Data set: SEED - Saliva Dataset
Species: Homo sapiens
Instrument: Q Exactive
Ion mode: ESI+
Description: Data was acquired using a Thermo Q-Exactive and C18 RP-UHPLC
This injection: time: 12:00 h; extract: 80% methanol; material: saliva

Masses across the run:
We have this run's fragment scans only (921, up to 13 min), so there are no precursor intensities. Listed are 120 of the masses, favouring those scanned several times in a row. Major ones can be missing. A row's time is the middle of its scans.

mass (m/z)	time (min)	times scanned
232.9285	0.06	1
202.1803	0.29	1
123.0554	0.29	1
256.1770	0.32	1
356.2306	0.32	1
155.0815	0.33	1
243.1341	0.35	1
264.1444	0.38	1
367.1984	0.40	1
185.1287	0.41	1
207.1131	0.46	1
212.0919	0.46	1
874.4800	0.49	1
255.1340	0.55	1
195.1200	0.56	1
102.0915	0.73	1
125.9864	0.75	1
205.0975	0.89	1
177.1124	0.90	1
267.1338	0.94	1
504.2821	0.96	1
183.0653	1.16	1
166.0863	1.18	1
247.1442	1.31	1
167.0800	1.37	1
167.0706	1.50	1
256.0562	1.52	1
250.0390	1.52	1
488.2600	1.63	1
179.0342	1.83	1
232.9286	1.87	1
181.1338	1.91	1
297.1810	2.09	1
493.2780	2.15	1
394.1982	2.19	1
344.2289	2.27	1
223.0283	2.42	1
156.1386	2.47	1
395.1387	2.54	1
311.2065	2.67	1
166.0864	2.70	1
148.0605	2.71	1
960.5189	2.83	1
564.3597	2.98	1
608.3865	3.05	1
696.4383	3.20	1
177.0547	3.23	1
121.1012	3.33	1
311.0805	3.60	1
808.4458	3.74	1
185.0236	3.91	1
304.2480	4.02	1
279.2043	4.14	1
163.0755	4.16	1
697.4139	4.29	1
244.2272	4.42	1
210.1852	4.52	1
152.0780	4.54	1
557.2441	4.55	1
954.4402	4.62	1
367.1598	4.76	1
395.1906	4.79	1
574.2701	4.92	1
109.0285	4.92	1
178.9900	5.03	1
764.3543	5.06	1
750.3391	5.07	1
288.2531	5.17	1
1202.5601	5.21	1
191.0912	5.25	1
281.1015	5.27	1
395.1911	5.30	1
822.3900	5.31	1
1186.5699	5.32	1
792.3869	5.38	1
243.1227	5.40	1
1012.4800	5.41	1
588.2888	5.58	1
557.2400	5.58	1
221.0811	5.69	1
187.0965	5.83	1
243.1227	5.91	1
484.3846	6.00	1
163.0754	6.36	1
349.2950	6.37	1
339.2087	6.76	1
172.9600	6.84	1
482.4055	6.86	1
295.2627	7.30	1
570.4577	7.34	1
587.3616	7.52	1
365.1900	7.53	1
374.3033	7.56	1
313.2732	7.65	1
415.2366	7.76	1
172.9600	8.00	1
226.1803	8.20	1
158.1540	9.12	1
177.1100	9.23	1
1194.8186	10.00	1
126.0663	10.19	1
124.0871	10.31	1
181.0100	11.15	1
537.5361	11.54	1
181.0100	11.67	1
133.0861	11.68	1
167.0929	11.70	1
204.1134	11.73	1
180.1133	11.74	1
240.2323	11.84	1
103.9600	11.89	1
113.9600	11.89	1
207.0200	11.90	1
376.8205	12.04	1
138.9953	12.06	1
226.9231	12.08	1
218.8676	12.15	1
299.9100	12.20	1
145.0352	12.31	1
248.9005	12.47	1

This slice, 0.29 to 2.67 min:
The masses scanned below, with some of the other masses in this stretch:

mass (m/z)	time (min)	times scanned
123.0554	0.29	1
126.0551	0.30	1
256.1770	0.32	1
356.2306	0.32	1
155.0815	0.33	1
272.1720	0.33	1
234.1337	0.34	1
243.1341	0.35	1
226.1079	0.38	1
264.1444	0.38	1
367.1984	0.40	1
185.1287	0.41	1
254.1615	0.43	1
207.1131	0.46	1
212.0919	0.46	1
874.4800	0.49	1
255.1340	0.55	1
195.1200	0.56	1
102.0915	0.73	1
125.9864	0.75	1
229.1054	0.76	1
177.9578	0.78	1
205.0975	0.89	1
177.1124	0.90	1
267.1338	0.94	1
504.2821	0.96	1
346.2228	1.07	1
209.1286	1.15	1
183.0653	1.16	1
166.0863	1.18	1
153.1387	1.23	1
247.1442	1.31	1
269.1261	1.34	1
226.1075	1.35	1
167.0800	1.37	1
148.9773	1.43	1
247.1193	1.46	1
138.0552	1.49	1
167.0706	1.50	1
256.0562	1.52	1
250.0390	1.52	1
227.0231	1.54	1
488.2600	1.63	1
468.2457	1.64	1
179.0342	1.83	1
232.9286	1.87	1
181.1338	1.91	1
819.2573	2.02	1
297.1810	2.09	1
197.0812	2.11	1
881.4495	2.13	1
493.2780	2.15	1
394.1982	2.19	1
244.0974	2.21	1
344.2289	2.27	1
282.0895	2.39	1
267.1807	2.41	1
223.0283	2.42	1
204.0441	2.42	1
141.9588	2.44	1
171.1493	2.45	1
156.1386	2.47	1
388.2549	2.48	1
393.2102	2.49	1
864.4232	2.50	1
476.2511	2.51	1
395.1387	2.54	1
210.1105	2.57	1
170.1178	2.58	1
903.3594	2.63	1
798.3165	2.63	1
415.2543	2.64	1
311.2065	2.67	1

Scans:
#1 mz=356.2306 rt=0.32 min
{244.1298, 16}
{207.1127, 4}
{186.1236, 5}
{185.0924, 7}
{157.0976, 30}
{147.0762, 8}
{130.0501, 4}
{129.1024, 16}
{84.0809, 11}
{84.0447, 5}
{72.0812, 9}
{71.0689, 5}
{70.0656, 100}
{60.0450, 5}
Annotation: Small ions: 157.0976 C7H13N2O2+, 147.0762 C5H11N2O3+, 129.1024 C6H13N2O+, 84.0809 C5H10N+, 84.0447 C4H6NO+, 72.0812 C4H10N+, 70.0656 C4H8N+, 60.0450 C2H6NO+.

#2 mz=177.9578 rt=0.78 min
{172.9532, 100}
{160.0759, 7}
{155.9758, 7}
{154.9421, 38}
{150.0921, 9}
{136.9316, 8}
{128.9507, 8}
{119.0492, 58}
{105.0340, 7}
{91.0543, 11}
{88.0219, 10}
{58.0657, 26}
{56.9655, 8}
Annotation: Likely inorganic or metal-containing ion. A better scan would help confirm this. (p = 0.78)

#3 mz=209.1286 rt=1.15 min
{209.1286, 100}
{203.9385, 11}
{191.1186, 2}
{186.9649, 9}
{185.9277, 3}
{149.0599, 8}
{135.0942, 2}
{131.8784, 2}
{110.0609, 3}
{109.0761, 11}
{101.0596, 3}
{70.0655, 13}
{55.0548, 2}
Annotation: The ion is C11H17N2O2+. (p = 0.90).
Annotated peaks:
55.0548 C4H7+
70.0655 C4H8N+
101.0596 C5H9O2+
109.0761 C6H9N2+
110.0609 C6H8NO+ (loss of C5H9NO)
149.0599 C9H9O2+ (loss of C2H8N2)
191.1186 C11H15N2O+ (loss of H2O)
209.1286 precursor

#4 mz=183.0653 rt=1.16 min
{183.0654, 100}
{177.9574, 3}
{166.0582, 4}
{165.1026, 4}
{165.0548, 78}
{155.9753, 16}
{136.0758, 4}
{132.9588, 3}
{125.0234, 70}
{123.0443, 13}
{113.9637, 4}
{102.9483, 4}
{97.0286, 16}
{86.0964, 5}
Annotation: Likely formula C9H10O4 ([M+H]+, ion C9H11O4+). (p = 0.97).
Annotated peaks:
97.0286 C5H5O2+ (loss of C4H6O2)
123.0443 C7H7O2+ (loss of C2H4O2)
125.0234 C6H5O3+ (loss of C3H6O)
165.0548 C9H9O3+ (loss of H2O)
183.0654 precursor

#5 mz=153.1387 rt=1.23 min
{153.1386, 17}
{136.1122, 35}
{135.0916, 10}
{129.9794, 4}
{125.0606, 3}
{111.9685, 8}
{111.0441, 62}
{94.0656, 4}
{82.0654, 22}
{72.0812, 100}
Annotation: The ion is C9H17N2+. (p = 0.99).
Annotated peaks:
72.0812 C4H10N+ (loss of C5H7N)
82.0654 C5H8N+ (loss of C4H9N)
136.1122 C9H14N+ (loss of NH3)
153.1386 precursor

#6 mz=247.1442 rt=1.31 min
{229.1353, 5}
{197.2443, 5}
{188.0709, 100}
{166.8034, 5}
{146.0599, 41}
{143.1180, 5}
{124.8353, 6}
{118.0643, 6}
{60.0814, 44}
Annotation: The ion is C14H19N2O2+. (p = 1.00). Likely class: Carboxylic acids and derivatives.
Annotated peaks:
60.0814 C3H10N+
118.0643 C8H8N+
143.1180 C7H15N2O+
146.0599 C9H8NO+
188.0709 C11H10NO2+ (loss of C3H9N)

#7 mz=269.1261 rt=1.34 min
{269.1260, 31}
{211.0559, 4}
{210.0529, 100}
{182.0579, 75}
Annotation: Likely Hypaphorine, C[N+](C)(C)C(Cc1c[nH]c2ccccc12)C(=O)O (C14H18N2O2, [M+Na]+). (p = 0.81).
Annotated peaks:
182.0579 C10H9NNaO+ (loss of C4H9NO)
210.0529 C11H9NNaO2+ (loss of C3H9N)
269.1260 precursor
Structure candidates, most likely first:
81% Hypaphorine, C[N+](C)(C)C(Cc1c[nH]c2ccccc12)C(=O)O as [M+Na]+
7% 3-(1H-indol-3-yl)-2-(propylamino)propanoic acid, CCCNC(Cc1c[nH]c2ccccc12)C(=O)O as [M+Na]+
12% other

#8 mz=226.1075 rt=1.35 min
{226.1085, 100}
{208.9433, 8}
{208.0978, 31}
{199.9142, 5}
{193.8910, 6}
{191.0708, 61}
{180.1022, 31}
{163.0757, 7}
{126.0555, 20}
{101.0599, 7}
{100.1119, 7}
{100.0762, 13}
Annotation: Likely formula C11H15NO4 ([M+H]+, ion C11H16NO4+). (p = 0.85).
Annotated peaks:
100.0762 C5H10NO+
101.0599 C5H9O2+
126.0555 C6H8NO2+
163.0757 C10H11O2+ (loss of CH5NO2)
180.1022 C10H14NO2+ (loss of CH2O2)
191.0708 C11H11O3+ (loss of H2O + NH3)
208.0978 C11H14NO3+ (loss of H2O)
226.1085 precursor

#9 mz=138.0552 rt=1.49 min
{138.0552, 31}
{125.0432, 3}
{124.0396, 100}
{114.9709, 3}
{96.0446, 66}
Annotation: The ion is C7H8NO2+. (p = 1.00). Likely class: Pyridines and derivatives.
Annotated peaks:
96.0446 C5H6NO+ (loss of C2H2O)
124.0396 C6H6NO2+ (loss of CH2)
138.0552 precursor

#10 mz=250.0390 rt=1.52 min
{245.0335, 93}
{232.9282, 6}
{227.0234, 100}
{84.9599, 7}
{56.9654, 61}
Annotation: Probably not a sample metabolite as such: calcium adduct ion, CaC7H15N2O3Cl+. (p = 0.58)

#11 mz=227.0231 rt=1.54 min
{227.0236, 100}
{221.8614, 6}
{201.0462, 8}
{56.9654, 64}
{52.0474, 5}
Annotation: Likely inorganic or metal-containing ion. (p = 0.65)

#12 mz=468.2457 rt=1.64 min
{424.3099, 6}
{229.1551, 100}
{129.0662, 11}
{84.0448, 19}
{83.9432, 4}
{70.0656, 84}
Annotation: Likely formula C21H33N5O7 ([M+H]+, ion C21H34N5O7+). (p = 0.98).
Annotated peaks:
70.0656 C4H8N+
84.0448 C4H6NO+
129.0662 C5H9N2O2+
229.1551 C11H21N2O3+
Structure candidates for C21H33N5O7 [M+H]+, most likely first:
20% CC(C)CC(NC(=O)C1CCCN1C(=O)C(CCC(N)=O)NC(=O)C1CCC(=O)N1)C(=O)O
6% CCC(C)C(NC(=O)C1CCCN1C(=O)C(CCC(N)=O)NC(=O)C1CCC(=O)N1)C(=O)O (in silico)
74% other

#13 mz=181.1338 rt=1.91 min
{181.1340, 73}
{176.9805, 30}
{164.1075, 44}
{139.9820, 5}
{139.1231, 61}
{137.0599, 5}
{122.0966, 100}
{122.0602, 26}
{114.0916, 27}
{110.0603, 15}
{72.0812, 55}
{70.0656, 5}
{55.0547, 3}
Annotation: Likely formula C10H16N2O ([M+H]+, ion C10H17N2O+). (p = 0.74).
Annotated peaks:
70.0656 C4H8N+
72.0812 C4H10N+
110.0603 C6H8NO+ (loss of C4H9N)
114.0916 C6H12NO+ (loss of C4H5N)
122.0602 C7H8NO+ (loss of C3H9N)
122.0966 C8H12N+ (loss of C2H5NO)
139.1231 C8H15N2+ (loss of C2H2O)
164.1075 C10H14NO+ (loss of NH3)
181.1340 precursor

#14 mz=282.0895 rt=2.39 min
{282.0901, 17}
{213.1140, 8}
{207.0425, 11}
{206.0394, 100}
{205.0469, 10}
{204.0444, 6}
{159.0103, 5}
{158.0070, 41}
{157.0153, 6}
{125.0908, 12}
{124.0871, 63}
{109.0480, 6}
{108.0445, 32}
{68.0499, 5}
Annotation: Small ions: 124.0871 C6H10N3+, 108.0445 C6H6NO+, 68.0499 C4H6N+.

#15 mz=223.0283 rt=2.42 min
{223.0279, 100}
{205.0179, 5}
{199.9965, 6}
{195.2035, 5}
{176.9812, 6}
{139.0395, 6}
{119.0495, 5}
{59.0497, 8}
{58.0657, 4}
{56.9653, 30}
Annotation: Likely inorganic or metal-containing ion. A better scan would help confirm this. (p = 0.78)

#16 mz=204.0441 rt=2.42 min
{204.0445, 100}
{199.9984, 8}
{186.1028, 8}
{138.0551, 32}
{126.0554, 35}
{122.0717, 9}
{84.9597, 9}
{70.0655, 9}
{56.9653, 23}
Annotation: Ion formula probably C6H10N3O3S+. This ion alone may not settle the call.

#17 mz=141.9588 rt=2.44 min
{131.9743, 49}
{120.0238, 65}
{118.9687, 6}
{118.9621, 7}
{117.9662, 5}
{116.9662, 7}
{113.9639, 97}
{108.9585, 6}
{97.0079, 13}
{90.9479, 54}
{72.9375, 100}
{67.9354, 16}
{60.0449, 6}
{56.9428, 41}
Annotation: Likely inorganic or metal-containing ion. (p = 0.80)

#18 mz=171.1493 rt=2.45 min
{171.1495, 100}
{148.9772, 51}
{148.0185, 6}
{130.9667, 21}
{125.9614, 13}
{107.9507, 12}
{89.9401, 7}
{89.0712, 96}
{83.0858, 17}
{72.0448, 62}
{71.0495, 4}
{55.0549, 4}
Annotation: Tentatively 3-Cyclohexyl-1,1-dimethylurea, CN(C)C(=O)NC1CCCCC1 (C9H18N2O, [M+H]+). (p = 0.60).
Annotated peaks:
55.0549 C4H7+
71.0495 C4H7O+
72.0448 C3H6NO+ (loss of C6H13N)
83.0858 C6H11+ (loss of C3H8N2O)
89.0712 C3H9N2O+ (loss of C6H10)
171.1495 precursor
Structure candidates for C9H18N2O [M+H]+, most likely first:
60% 3-Cyclohexyl-1,1-dimethylurea, CN(C)C(=O)NC1CCCCC1
40% other

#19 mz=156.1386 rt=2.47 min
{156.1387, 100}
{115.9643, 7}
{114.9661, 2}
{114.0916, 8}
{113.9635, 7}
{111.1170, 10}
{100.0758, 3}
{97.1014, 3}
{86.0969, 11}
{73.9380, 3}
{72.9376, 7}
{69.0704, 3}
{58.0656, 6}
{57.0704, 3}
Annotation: Likely the lipid FA 9:1 amide (C9H17NO, [M+H]+). (p = 0.74).
Annotated peaks:
57.0704 C4H9+ (loss of C5H9NO)
58.0656 C3H8N+ (loss of C6H10O)
69.0704 C5H9+ (loss of C4H9NO)
86.0969 C5H12N+ (loss of C4H6O)
97.1014 C7H13+ (loss of C2H5NO)
100.0758 C5H10NO+ (loss of C4H8)
111.1170 C8H15+ (loss of CH3NO)
114.0916 C6H12NO+ (loss of C3H6)
156.1387 precursor

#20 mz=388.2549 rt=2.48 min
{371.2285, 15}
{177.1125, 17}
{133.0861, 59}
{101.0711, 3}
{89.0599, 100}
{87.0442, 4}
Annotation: Likely Octaethylene glycol, OCCOCCOCCOCCOCCOCCOCCOCCO (C16H34O9, [M+NH4]+). (p = 0.90). Likely class: Organooxygen compounds.
Annotated peaks:
89.0599 C4H9O2+ (*CCOCCO)
133.0861 C6H13O3+ (*CCOCCOCCO)
177.1125 C8H17O4+ (*CCOCCOCCOCCO)
371.2285 C16H35O9+ (loss of NH3)
Structure candidates for C16H34O9 [M+NH4]+, most likely first:
90% Octaethylene glycol, OCCOCCOCCOCCOCCOCCOCCOCCO
10% other

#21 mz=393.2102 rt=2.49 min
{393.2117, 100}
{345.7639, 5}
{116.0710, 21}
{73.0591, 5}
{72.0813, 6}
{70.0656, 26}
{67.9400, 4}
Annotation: Elutes with scan 20, and together they fit one molecule, C16H34O9, as [M+NH4]+ there and [M+Na]+ here. From this scan alone: Small ions: 116.0710 C5H10NO2+, 72.0813 C4H10N+, 70.0656 C4H8N+.

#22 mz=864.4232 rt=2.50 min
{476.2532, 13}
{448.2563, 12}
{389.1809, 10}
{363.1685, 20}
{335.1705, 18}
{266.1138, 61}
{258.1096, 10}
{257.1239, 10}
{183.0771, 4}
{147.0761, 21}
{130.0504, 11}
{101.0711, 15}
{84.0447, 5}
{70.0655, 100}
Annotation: Ion formula probably C37H58N11O13+. (p = 0.60).
Annotated peaks:
70.0655 C4H8N+
84.0447 C4H6NO+
101.0711 C4H9N2O+
130.0504 C5H8NO3+
147.0761 C5H11N2O3+
183.0771 C8H11N2O3+
266.1138 C12H16N3O4+

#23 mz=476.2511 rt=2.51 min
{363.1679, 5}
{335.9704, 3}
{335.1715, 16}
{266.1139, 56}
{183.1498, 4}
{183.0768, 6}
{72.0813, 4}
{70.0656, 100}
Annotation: Small ions: 70.0656 C4H8N+.

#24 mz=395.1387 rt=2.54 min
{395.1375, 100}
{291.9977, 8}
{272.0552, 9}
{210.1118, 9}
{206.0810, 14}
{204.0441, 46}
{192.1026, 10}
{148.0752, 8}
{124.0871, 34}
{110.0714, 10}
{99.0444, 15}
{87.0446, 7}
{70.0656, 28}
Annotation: Small ions: 124.0871 C6H10N3+, 110.0714 C5H8N3+, 99.0444 C5H7O2+, 87.0446 C4H7O2+, 70.0656 C4H8N+. Candidate ion formulas, none certain: C17H23N4O5S+, score 0.49.

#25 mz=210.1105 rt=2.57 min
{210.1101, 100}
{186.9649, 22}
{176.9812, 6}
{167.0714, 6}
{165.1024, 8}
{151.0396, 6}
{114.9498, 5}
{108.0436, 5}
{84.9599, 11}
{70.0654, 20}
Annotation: Small ions: 165.1024 C9H13N2O+, 70.0654 C4H8N+.

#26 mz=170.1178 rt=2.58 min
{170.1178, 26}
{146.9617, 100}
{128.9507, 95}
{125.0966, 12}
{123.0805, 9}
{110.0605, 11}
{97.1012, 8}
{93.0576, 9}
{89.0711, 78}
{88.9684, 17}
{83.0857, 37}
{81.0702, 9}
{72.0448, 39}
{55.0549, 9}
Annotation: The ion is C9H16NO2+. Some main peaks are unassigned, so the spectrum may be mixed.

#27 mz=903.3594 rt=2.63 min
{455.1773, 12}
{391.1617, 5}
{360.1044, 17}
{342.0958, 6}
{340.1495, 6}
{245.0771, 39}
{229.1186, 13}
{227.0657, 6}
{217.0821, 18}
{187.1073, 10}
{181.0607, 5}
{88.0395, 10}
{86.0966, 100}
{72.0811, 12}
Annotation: Small ions: 88.0395 C3H6NO2+, 86.0966 C5H12N+, 72.0811 C4H10N+.

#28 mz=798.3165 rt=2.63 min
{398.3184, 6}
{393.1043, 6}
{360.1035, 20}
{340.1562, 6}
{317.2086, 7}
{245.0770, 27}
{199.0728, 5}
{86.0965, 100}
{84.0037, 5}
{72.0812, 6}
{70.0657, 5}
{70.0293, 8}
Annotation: Small ions: 86.0965 C5H12N+, 72.0812 C4H10N+, 70.0657 C4H8N+, 70.0293 C3H4NO+.

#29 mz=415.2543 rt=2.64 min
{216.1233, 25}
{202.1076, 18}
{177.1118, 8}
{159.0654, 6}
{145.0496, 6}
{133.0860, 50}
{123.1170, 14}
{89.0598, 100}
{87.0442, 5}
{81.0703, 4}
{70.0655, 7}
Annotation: Likely Nonaethylene glycol, OCCOCCOCCOCCOCCOCCOCCOCCOCCO (C18H38O10, [M+H]+). (p = 0.86). Likely class: Organooxygen compounds.
Annotated peaks:
81.0703 C6H9+
87.0442 C4H7O2+
89.0598 C4H9O2+ (*CCOCCO)
123.1170 C9H15+
133.0860 C6H13O3+ (*CCOCCOCCO)
145.0496 C6H9O4+
159.0654 C7H11O4+
177.1118 C8H17O4+ (*CCOCCOCCOCCO)
Structure candidates for C18H38O10 [M+H]+, most likely first:
86% Nonaethylene glycol, OCCOCCOCCOCCOCCOCCOCCOCCOCCO
14% other

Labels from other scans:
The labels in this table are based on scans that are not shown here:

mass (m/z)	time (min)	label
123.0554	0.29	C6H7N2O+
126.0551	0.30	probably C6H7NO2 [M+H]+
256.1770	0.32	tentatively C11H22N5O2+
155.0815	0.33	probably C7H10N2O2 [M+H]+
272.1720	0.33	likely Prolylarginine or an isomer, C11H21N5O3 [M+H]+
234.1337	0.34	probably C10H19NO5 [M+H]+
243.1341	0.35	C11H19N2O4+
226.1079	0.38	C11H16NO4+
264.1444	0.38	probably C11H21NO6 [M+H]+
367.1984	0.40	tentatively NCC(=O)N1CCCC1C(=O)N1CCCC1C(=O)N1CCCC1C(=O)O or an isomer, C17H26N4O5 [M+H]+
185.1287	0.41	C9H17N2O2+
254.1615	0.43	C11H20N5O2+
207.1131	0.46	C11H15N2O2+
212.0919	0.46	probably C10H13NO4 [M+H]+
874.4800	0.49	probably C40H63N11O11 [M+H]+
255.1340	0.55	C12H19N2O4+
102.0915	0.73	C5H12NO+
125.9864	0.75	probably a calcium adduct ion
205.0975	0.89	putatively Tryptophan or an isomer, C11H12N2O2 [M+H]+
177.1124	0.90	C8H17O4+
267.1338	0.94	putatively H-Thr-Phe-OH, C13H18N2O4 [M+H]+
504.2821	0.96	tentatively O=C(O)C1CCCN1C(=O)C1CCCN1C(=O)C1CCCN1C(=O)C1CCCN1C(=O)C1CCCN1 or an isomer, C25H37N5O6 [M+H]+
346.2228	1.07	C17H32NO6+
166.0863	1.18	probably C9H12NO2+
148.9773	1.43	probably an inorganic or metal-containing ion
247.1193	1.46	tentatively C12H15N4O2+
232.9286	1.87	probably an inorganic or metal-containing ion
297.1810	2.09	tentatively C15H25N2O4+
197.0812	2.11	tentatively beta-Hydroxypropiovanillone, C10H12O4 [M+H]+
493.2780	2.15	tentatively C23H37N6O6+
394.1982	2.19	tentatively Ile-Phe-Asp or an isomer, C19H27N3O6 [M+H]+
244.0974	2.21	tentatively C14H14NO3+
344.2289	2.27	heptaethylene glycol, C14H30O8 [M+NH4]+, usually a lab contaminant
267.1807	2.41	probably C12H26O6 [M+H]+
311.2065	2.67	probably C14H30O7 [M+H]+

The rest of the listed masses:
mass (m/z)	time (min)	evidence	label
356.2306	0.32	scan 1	unassigned
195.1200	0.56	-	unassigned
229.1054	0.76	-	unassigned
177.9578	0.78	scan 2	probably an inorganic or metal-containing ion
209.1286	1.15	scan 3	C11H17N2O2+
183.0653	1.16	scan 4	probably C9H10O4 [M+H]+
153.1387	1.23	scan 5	C9H17N2+
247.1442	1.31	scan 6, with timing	probably [M+H]+ of the molecule that gives 269.1261 (likely Hypaphorine)
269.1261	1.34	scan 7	likely Hypaphorine, C14H18N2O2 [M+Na]+
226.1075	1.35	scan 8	probably C11H15NO4 [M+H]+
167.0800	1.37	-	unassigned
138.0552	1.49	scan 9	C7H8NO2+
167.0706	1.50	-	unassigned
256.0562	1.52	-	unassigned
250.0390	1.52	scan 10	probably a calcium adduct ion
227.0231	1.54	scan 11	probably an inorganic or metal-containing ion
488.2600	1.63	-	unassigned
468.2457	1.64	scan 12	probably C21H33N5O7 [M+H]+
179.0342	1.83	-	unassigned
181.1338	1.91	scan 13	probably C10H16N2O [M+H]+
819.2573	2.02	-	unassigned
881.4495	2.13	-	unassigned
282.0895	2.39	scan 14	unassigned
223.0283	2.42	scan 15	probably an inorganic or metal-containing ion
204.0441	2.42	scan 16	tentatively C6H10N3O3S+
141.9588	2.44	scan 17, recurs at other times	probably an inorganic or metal-containing ion (perhaps background, or a peak's tail)
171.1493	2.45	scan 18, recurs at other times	tentatively 3-Cyclohexyl-1,1-dimethylurea, C9H18N2O [M+H]+ (perhaps background, or a peak's tail)
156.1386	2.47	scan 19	likely FA 9:1 amide, C9H17NO [M+H]+
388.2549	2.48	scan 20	likely Octaethylene glycol, C16H34O9 [M+NH4]+, usually a lab contaminant
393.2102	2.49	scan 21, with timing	probably [M+Na]+ of the molecule that gives 388.2549 (likely Octaethylene glycol), usually a lab contaminant
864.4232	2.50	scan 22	tentatively C37H58N11O13+
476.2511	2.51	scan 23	unassigned
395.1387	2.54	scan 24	unassigned
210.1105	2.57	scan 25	unassigned
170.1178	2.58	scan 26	probably C9H16NO2+ (the spectrum may be mixed)
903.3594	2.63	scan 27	unassigned
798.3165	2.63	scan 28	unassigned
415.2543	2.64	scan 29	likely Nonaethylene glycol, C18H38O10 [M+H]+, usually a lab contaminant

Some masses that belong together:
- At 1.34 min, 2 masses probably come from one molecule, likely Hypaphorine (C14H18N2O2): 269.1261 [M+Na]+ and 247.1442 [M+H]+.
- At 2.48 min, 2 masses probably come from one molecule, likely Octaethylene glycol (C16H34O9), usually a lab contaminant: 388.2549 [M+NH4]+ and 393.2102 [M+Na]+.